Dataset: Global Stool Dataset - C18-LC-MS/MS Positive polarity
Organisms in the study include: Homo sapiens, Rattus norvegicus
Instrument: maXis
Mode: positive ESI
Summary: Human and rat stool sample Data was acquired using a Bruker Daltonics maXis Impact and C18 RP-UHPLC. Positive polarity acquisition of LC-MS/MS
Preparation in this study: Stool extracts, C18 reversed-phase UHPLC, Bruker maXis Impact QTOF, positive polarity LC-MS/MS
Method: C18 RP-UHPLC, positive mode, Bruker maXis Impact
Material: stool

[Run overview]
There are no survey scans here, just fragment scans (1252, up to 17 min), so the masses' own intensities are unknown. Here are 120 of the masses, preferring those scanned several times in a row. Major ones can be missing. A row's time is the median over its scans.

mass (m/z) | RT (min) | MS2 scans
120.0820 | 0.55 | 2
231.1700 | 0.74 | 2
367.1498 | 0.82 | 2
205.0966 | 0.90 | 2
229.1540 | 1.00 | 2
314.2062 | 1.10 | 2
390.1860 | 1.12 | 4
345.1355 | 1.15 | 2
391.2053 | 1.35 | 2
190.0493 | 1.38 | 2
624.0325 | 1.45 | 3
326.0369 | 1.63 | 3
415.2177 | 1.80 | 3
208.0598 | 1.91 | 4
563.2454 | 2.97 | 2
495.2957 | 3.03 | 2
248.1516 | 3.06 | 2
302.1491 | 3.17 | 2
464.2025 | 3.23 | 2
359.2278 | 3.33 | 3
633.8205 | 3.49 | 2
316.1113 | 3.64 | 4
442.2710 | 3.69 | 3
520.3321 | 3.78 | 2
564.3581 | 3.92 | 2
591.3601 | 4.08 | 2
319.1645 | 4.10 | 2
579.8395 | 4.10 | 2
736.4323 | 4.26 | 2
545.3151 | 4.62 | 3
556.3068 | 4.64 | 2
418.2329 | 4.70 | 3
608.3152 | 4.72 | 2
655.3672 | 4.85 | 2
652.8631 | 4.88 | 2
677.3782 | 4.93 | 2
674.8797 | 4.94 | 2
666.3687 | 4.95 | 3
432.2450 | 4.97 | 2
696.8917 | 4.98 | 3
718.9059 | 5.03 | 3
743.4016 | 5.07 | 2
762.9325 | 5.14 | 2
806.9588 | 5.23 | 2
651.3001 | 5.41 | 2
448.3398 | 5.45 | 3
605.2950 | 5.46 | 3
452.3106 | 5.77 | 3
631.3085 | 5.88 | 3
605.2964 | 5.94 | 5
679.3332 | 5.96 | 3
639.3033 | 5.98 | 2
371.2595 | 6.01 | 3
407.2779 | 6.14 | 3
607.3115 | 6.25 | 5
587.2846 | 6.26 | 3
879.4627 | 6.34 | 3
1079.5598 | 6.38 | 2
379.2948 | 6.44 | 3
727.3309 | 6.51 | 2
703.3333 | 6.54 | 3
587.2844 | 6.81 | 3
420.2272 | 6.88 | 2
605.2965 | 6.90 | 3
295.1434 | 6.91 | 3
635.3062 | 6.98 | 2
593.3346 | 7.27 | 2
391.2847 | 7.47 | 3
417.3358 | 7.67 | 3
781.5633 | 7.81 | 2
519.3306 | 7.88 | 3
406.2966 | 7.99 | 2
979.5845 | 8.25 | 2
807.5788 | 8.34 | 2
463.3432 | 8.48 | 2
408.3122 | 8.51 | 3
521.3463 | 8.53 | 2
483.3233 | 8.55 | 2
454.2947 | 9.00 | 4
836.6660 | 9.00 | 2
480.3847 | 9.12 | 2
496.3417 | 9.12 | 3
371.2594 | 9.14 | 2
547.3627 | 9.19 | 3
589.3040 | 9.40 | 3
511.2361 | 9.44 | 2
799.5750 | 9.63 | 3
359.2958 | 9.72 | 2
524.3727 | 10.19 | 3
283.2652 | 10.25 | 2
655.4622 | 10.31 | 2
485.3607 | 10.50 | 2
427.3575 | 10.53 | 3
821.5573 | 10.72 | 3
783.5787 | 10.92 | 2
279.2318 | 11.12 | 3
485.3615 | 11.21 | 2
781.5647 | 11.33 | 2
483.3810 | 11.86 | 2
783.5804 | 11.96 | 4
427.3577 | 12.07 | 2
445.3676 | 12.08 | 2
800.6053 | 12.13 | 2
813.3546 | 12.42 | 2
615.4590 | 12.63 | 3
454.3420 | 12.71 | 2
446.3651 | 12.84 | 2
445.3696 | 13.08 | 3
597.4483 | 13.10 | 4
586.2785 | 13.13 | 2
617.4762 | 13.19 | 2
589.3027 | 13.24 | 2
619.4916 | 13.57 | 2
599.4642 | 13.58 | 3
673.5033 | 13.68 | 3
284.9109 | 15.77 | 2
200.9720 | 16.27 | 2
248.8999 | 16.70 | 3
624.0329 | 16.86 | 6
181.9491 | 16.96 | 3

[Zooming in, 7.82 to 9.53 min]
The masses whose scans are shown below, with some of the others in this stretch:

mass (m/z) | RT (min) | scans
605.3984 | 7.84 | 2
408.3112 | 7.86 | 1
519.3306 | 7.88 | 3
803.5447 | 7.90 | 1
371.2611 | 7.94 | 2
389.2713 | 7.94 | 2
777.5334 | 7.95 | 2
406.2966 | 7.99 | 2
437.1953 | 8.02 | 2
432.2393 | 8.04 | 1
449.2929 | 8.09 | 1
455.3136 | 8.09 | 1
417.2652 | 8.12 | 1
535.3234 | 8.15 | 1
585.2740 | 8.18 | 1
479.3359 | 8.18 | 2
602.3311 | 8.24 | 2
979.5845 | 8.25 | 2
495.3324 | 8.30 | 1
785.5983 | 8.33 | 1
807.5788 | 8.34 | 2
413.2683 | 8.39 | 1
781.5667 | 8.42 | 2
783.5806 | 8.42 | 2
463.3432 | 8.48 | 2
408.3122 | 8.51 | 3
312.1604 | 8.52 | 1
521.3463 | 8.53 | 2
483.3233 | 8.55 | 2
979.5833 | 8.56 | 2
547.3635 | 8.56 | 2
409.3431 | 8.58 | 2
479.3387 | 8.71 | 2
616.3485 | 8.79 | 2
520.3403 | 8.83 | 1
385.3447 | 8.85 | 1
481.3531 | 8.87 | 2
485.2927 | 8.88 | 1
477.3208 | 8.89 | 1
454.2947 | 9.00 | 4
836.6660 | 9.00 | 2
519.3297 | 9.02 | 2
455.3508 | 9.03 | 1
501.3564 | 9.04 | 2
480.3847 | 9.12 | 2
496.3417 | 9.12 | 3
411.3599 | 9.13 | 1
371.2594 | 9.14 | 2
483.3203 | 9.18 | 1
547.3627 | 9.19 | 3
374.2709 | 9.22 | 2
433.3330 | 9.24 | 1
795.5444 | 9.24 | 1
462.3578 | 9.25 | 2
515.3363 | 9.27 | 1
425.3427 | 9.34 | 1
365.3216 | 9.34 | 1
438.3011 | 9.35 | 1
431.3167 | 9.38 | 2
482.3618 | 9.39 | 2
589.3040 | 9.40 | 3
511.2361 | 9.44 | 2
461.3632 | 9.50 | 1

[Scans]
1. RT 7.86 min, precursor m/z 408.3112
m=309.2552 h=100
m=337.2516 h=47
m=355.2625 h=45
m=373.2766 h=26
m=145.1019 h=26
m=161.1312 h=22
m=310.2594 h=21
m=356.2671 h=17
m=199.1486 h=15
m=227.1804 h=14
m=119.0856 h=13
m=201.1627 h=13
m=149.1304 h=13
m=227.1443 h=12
[M+NH4]+ of C24H38O4; best candidate, uncertain: 12-Ketolithocholic acid, CC(CCC(=O)O)C1CCC2C3CCC4CC(O)CCC4(C)C3CC(=O)C12C.
Chance of each structure for C24H38O4 [M+NH4]+:
- 12-Ketolithocholic acid, CC(CCC(=O)O)C1CCC2C3CCC4CC(O)CCC4(C)C3CC(=O)C12C: 0.56
- 7beta-Hydroxy-12-oxo-5beta-cholan-24-oic Acid, CC(CCC(=O)O)C1CCC2C3C(O)CC4CCCCC4(C)C3CC(=O)C12C: 0.06
- 7alpha-hydroxy-3-oxo-5beta-cholan-24-oate, CC(CCC(=O)O)C1CCC2C3C(O)CC4CC(=O)CCC4(C)C3CCC12C: 0.06
- not listed: 0.32
Peaks:
- 373.2766 C24H37O3+ (H2O + NH3 lost)
- 355.2625 C24H35O2+ (2 H2O + NH3 lost)
- 337.2516 C24H33O+
- 309.2552 C23H33+
- 201.1627 C15H21+
- 199.1486 C15H19+
- 161.1312 C12H17+
- 149.1304 C11H17+
- 145.1019 C11H13+
- 119.0856 C9H11+

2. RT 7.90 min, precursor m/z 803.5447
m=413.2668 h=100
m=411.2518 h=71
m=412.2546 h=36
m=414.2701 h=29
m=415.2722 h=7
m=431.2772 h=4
Appears at about the same time as scan 1, and together they fit one molecule, C24H38O4, as [M+NH4]+ there and [2M+Na]+ here. That would make the ion C48H76NaO8+.

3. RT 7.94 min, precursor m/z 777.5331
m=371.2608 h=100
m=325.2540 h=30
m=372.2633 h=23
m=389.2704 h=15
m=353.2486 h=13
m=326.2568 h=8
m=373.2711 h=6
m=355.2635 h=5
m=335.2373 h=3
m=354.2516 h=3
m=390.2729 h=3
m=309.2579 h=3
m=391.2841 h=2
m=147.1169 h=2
Ion formula C48H73O8+; adduct and structure open.
Peaks:
- 389.2704 C24H37O4+
- 373.2711 C24H37O3+
- 371.2608 C24H35O3+
- 355.2635 C24H35O2+
- 325.2540 C23H33O+

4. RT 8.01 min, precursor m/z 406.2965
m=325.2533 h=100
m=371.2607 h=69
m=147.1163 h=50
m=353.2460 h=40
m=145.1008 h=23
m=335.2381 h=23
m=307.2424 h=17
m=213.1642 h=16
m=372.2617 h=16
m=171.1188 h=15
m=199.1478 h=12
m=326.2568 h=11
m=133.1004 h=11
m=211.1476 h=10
C24H40NO4+; most likely C24H36O4 as [M+NH4]+. No structure assigned.
Chance of each structure for C24H36O4 [M+NH4]+:
- 3,12-Diketocholanic acid, CC(CCC(=O)O)C1CCC2C3CCC4CC(=O)CCC4(C)C3CC(=O)C12C: 0.45
- 3,7-Diketocholanic acid, CC(CCC(=O)O)C1CCC2C3C(=O)CC4CC(=O)CCC4(C)C3CCC12C: 0.07
- not listed: 0.48
Peaks:
- 371.2607 C24H35O3+ (H2O + NH3 lost)
- 353.2460 C24H33O2+ (2 H2O + NH3 lost)
- 335.2381 C24H31O+
- 325.2533 C23H33O+
- 307.2424 C23H31+
- 213.1642 C16H21+
- 211.1476 C16H19+
- 199.1478 C15H19+
- 147.1163 C11H15+
- 145.1008 C11H13+
- 133.1004 C10H13+

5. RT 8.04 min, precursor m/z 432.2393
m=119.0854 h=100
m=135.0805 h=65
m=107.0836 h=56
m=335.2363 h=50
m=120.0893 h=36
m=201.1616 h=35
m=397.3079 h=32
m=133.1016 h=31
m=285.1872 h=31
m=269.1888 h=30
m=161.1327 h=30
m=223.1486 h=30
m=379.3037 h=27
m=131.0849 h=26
Ion formula C24H34NO6+; adduct and structure open. A better scan would help confirm this.
Peaks:
- 285.1872 C19H25O2+
- 269.1888 C19H25O+
- 223.1486 C17H19+
- 201.1616 C15H21+
- 161.1327 C12H17+
- 135.0805 C9H11O+
- 133.1016 C10H13+
- 131.0849 C10H11+
- 119.0854 C9H11+
- 107.0836 C8H11+

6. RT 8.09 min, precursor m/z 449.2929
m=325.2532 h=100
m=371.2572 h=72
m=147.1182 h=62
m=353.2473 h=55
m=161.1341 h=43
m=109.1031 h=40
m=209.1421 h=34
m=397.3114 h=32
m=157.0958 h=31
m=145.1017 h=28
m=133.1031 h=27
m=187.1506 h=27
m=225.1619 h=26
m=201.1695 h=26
Tentative composition C26H41O6+.
Peaks:
- 371.2572 C24H35O3+ (C2H6O3 lost)
- 353.2473 C24H33O2+
- 325.2532 C23H33O+
- 225.1619 C17H21+
- 161.1341 C12H17+
- 147.1182 C11H15+
- 145.1017 C11H13+

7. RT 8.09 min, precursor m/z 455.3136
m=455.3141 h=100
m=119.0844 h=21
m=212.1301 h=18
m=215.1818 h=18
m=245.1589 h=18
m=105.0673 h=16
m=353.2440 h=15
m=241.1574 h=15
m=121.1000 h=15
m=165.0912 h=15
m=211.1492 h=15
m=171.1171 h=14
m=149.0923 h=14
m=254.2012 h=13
Tentative composition C29H43O4+. A better scan would help confirm this.

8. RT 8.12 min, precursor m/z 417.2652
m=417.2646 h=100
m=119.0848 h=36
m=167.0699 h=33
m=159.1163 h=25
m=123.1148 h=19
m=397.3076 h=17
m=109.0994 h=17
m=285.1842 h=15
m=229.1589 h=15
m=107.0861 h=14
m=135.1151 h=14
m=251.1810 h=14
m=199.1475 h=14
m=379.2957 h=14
Tentative composition C25H37O5+.
Peaks:
- 417.2646 precursor
- 285.1842 C19H25O2+
- 251.1810 C19H23+
- 229.1589 C16H21O+
- 199.1475 C15H19+
- 167.0699 C9H11O3+
- 159.1163 C12H15+
- 135.1151 C10H15+
- 123.1148 C9H15+
- 119.0848 C9H11+
- 109.0994 C8H13+
- 107.0861 C8H11+

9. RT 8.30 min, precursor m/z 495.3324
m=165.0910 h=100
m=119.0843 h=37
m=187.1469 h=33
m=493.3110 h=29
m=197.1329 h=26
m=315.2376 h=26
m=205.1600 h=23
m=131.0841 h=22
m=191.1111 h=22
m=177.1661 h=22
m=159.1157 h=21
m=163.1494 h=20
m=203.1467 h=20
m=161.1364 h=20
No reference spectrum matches. No confident formula. Low-mass fragments fit 163.1494 C12H19+.

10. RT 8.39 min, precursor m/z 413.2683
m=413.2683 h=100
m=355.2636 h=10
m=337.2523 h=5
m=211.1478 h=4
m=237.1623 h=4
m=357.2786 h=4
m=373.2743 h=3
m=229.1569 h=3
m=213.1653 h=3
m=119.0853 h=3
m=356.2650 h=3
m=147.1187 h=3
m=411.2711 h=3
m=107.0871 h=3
Ion formula C24H38NaO4+; adduct and structure open.
Peaks:
- 413.2683 precursor
- 213.1653 C16H21+
- 119.0853 C9H11+
- 107.0871 C8H11+

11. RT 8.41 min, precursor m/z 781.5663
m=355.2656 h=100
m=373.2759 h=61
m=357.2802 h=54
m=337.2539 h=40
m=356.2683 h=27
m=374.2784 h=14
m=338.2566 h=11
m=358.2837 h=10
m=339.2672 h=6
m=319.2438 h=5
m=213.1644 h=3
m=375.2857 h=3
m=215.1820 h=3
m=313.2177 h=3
Ion formula C48H77O8+; adduct and structure open.
Peaks:
- 373.2759 C24H37O3+
- 357.2802 C24H37O2+
- 355.2656 C24H35O2+
- 339.2672 C24H35O+

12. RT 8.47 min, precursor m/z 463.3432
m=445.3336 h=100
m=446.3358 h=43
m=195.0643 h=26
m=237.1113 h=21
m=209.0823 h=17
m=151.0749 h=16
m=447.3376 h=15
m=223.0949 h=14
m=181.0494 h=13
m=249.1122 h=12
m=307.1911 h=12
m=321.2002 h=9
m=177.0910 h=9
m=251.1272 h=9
Tentative composition C28H47O5+.
Peaks:
- 445.3336 C28H45O4+ (H2O lost)
- 307.1911 C18H27O4+
- 251.1272 C14H19O4+
- 249.1122 C14H17O4+
- 237.1113 C13H17O4+
- 223.0949 C12H15O4+
- 209.0823 C11H13O4+
- 195.0643 C10H11O4+
- 181.0494 C9H9O4+
- 177.0910 C11H13O2+
- 151.0749 C9H11O2+

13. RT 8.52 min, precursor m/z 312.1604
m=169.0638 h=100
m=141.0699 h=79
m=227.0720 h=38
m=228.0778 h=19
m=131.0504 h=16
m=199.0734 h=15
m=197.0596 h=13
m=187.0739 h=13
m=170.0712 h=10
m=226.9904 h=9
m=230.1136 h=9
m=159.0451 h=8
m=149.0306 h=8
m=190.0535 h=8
Ion formula C19H22NO3+; adduct and structure open.
Peaks:
- 199.0734 C13H11O2+
- 197.0596 C13H9O2+
- 187.0739 C12H11O2+
- 169.0638 C12H9O+
- 159.0451 C10H7O2+
- 141.0699 C11H9+
- 131.0504 C9H7O+

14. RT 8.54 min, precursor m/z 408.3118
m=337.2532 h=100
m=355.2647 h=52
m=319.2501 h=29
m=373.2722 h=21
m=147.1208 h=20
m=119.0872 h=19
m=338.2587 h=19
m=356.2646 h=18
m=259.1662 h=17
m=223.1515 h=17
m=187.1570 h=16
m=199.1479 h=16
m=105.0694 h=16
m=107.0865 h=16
Ion formula C24H42NO4+; adduct and structure open.
Peaks:
- 373.2722 C24H37O3+ (H2O + NH3 lost)
- 355.2647 C24H35O2+ (2 H2O + NH3 lost)
- 337.2532 C24H33O+
- 199.1479 C15H19+
- 107.0865 C8H11+
- 105.0694 C8H9+

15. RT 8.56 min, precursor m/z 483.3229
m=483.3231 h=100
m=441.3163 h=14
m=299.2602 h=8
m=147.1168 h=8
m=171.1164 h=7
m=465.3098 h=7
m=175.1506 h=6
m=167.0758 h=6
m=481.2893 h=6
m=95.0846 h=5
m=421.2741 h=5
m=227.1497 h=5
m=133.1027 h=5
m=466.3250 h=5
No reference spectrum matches. Tentative formulas, best first: C26H47N2O4S+, score 0.12. Losses from the precursor: H2O to 465.3098.

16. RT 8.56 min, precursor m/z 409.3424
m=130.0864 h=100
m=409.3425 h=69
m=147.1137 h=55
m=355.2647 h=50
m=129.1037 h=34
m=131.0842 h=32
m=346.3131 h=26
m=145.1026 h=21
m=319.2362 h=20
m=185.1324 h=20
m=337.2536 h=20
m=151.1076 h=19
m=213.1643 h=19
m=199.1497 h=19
Tentatively the lipid FA 18:2 amide of lysine (C24H44N2O3, [M+H]+). A better scan would help confirm this.
Peaks:
- 409.3425 precursor
- 346.3131 C23H40NO+ (CH5NO2 lost)
- 213.1643 C16H21+
- 199.1497 C15H19+
- 185.1324 C14H17+
- 151.1076 C5H15N2O3+
- 147.1137 C6H15N2O2+
- 145.1026 C11H13+
- 131.0842 C10H11+
- 130.0864 C6H12NO2+
- 129.1037 C6H13N2O+

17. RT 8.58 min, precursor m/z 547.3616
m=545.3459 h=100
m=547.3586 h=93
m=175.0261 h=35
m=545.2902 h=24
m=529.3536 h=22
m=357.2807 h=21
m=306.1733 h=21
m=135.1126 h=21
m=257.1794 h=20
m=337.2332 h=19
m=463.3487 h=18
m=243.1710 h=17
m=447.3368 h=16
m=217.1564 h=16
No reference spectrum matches. No confident formula.

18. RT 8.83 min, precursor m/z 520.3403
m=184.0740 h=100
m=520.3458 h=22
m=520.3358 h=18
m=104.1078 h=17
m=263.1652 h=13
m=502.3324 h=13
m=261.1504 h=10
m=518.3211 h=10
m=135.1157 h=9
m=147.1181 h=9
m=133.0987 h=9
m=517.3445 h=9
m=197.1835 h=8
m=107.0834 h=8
Lipid: LPC 18:2 (C26H50NO7P, [M+H]+). The chain is known only by its carbons and double bonds.
Peaks:
- 520.3358 precursor
- 502.3324 C26H49NO6P+ (H2O lost)
- 263.1652 C16H23O3+
- 147.1181 C11H15+
- 135.1157 C10H15+
- 107.0834 C8H11+
- 104.1078 C5H14NO+

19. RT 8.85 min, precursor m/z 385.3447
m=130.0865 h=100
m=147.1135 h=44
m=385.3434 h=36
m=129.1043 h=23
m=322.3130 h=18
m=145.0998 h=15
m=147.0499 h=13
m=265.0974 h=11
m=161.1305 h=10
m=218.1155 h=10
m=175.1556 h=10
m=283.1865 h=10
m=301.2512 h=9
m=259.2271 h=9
Tentative composition C22H45N2O3+.
Chance of each structure for C22H44N2O3 [M+H]+:
- 2-amino-6-(hexadecanoylamino)hexanoic acid, CCCCCCCCCCCCCCCC(=O)NCCCCC(N)C(=O)O: 0.20
- Lys-C16:0, CCCCCCCCCCCCCCCC(=O)NC(CCCCN)C(=O)O: 0.15
- not listed: 0.65
Peaks:
- 385.3434 precursor
- 322.3130 C21H40NO+ (CH5NO2 lost)
- 301.2512 C16H33N2O3+ (C6H12 lost)
- 259.2271 C15H31O3+
- 161.1305 C12H17+
- 147.1135 C6H15N2O2+
- 145.0998 C11H13+
- 130.0865 C6H12NO2+

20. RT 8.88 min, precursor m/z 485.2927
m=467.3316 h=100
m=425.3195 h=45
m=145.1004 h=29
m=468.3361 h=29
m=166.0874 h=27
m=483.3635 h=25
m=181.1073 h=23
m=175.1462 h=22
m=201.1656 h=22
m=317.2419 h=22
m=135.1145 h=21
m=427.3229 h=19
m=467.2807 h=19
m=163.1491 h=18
Tentative composition C29H41O6+. A better scan would help confirm this. Much of the strong signal is not assigned to this ion.

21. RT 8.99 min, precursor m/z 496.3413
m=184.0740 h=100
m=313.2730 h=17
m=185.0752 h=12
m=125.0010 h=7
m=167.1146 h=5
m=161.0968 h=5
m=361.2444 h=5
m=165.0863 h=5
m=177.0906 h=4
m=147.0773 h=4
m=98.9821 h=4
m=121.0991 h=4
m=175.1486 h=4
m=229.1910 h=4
Ion formula C24H51NO7P+; adduct and structure open. Likely class: Glycerophospholipids.
Peaks:
- 313.2730 C19H37O3+
- 177.0906 C11H13O2+
- 161.0968 C11H13O+
- 125.0010 C2H6O4P+

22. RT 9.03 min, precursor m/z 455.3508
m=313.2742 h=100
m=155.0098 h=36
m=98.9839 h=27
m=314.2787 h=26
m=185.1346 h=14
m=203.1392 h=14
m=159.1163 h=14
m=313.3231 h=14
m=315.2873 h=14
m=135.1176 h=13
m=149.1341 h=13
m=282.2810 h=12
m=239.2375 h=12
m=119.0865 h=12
Tentative composition C30H47O3+. A better scan would help confirm this.
Peaks:
- 315.2873 C19H39O3+
- 313.2742 C19H37O3+
- 239.2375 C16H31O+
- 159.1163 C12H15+
- 149.1341 C11H17+
- 135.1176 C10H15+
- 119.0865 C9H11+

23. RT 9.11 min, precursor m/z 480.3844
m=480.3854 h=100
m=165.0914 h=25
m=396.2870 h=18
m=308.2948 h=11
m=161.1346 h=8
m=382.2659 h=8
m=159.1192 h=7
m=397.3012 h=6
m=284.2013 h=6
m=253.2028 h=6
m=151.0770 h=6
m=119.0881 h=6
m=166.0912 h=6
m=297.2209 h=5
Tentative composition C32H50NO2+. Another ion of the same compound would help confirm this.
Peaks:
- 480.3854 precursor
- 396.2870 C26H38NO2+ (C6H12 lost)
- 308.2948 C20H38NO+
- 297.2209 C21H29O+
- 284.2013 C19H26NO+
- 165.0914 C10H13O2+
- 151.0770 C9H11O2+

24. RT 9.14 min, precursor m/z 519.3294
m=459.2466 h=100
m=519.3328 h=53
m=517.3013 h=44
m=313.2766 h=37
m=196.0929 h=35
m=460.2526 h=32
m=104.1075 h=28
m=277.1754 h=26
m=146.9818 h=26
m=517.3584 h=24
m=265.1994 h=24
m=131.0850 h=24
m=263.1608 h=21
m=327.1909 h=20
Tentative composition C24H50NNaO7P+. What was isolated is the M+1 isotope of that ion.

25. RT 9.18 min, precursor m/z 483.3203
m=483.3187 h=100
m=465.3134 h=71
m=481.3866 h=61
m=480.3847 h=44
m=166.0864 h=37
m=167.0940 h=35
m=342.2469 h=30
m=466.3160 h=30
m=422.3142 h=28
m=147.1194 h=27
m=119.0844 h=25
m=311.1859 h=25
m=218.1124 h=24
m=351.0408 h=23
Tentative composition C29H43N2O4+. A better scan would help confirm this.
Peaks:
- 483.3187 precursor
- 465.3134 C29H41N2O3+ (H2O lost)
- 166.0864 C9H12NO2+
- 119.0844 C9H11+

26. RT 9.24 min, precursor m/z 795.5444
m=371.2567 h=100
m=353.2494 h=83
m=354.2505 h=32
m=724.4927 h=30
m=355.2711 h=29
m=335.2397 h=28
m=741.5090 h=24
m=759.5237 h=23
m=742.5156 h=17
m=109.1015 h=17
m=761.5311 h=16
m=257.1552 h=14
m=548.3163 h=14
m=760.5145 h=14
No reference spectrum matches. No confident formula. Losses from the precursor: 2 H2O to 759.5237, 3 H2O to 741.5090. Low-mass fragments fit 109.1015 C8H13+.

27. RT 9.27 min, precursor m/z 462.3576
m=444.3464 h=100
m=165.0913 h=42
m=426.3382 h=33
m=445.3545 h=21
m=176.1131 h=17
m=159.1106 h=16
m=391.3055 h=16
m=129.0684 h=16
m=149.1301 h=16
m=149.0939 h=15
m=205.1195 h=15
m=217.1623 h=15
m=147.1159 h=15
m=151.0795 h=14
Tentative composition C28H48NO4+.
Peaks:
- 444.3464 C28H46NO3+ (H2O lost)
- 426.3382 C28H44NO2+ (2 H2O lost)
- 165.0913 C10H13O2+
- 147.1159 C11H15+
- 129.0684 C10H9+

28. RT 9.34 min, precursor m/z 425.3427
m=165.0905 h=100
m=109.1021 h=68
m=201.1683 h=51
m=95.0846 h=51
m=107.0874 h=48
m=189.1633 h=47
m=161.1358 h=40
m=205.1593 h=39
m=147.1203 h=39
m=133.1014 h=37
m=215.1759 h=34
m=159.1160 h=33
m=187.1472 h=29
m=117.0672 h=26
Tentative composition C29H45O2+.
Peaks:
- 205.1593 C14H21O+
- 189.1633 C14H21+
- 187.1472 C14H19+
- 165.0905 C10H13O2+
- 159.1160 C12H15+
- 133.1014 C10H13+
- 109.1021 C8H13+
- 95.0846 C7H11+

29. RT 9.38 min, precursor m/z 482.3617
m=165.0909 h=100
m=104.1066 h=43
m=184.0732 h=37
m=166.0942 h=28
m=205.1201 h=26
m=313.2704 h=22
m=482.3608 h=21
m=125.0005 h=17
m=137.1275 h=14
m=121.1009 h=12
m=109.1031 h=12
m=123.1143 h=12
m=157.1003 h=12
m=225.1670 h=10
Tentatively the lipid PC O-16:0 (C24H52NO6P, [M+H]+). A better scan would help confirm this.
Peaks:
- 482.3608 precursor
- 313.2704 C19H37O3+
- 205.1201 C13H17O2+
- 165.0909 C10H13O2+
- 157.1003 C12H13+
- 125.0005 C2H6O4P+
- 121.1009 C9H13+
- 104.1066 C5H14NO+

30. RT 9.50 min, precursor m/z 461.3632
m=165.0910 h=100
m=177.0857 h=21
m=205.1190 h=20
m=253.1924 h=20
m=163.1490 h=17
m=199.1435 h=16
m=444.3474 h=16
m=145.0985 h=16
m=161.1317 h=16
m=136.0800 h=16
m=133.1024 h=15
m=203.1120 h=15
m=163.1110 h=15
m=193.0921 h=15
Tentative composition C29H49O4+.

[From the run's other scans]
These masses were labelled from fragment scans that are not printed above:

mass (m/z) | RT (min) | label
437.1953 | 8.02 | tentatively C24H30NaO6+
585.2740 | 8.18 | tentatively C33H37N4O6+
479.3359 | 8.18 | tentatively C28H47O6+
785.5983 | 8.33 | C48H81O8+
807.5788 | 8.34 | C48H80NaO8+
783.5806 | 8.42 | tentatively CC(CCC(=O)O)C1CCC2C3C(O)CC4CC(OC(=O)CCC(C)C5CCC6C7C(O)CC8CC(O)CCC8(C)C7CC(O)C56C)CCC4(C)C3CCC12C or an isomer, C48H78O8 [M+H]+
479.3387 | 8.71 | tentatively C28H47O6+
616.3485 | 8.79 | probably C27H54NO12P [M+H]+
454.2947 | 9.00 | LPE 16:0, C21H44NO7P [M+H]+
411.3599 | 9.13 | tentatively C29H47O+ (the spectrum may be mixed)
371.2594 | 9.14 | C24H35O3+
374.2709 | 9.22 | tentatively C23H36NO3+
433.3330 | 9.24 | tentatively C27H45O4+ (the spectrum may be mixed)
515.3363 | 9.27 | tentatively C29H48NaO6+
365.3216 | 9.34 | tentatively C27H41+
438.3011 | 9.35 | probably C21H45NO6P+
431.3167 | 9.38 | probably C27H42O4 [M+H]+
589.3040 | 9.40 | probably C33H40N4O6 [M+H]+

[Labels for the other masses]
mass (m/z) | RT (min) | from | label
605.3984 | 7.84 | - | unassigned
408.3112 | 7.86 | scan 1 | tentatively 12-Ketolithocholic acid, C24H38O4 [M+NH4]+
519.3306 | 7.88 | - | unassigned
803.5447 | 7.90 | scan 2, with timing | probably [2M+Na]+ of the molecule that gives 408.3112 (tentatively 12-Ketolithocholic acid)
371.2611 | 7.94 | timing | probably [M+H-H2O]+ of the molecule that gives 406.2966 (C24H36O4)
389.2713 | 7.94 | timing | probably [M+H]+ of the molecule that gives 406.2966 (C24H36O4)
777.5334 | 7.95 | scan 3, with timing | probably [2M+H]+ of the molecule that gives 406.2966 (C24H36O4)
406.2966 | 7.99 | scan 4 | probably C24H36O4 [M+NH4]+
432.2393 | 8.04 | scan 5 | probably C24H34NO6+
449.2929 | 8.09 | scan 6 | tentatively C26H41O6+
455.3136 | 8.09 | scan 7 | tentatively C29H43O4+
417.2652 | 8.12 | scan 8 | tentatively C25H37O5+
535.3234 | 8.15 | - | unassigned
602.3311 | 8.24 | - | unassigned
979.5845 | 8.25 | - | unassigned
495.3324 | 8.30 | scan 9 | unassigned
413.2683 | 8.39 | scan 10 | C24H38NaO4+
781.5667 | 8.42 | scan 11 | C48H77O8+
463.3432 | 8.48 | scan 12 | tentatively C28H47O5+
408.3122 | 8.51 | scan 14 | C24H42NO4+
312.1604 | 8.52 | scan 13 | C19H22NO3+
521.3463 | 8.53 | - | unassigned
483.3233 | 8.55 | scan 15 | unassigned
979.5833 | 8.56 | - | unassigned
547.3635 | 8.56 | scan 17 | unassigned
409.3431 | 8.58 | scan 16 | tentatively FA 18:2 amide of lysine, C24H44N2O3 [M+H]+
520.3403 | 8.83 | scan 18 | LPC 18:2, C26H50NO7P [M+H]+
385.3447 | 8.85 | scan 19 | tentatively C22H45N2O3+
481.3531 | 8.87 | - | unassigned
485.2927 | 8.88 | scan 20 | tentatively C29H41O6+ (the spectrum may be mixed)
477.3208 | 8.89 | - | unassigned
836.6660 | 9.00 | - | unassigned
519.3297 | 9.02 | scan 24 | perhaps an isotope peak of C24H50NNaO7P+
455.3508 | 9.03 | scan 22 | tentatively C30H47O3+
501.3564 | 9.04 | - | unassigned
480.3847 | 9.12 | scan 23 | tentatively C32H50NO2+
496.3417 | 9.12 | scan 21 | C24H51NO7P+
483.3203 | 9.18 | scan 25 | tentatively C29H43N2O4+
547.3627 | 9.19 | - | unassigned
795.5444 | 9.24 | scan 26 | unassigned
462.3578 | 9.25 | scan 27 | tentatively C28H48NO4+
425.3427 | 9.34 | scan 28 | tentatively C29H45O2+
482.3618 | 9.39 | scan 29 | tentatively PC O-16:0, C24H52NO6P [M+H]+
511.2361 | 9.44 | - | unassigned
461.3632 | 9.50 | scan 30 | tentatively C29H49O4+

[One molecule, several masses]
- At 7.86 min, 2 masses probably come from one molecule, tentatively 12-Ketolithocholic acid (C24H38O4): 408.3112 [M+NH4]+ and 803.5447 [2M+Na]+.
- At 7.99 min, 4 masses probably come from one molecule, C24H36O4: 406.2966 [M+NH4]+, 389.2713 [M+H]+, 371.2611 [M+H-H2O]+ and 777.5334 [2M+H]+.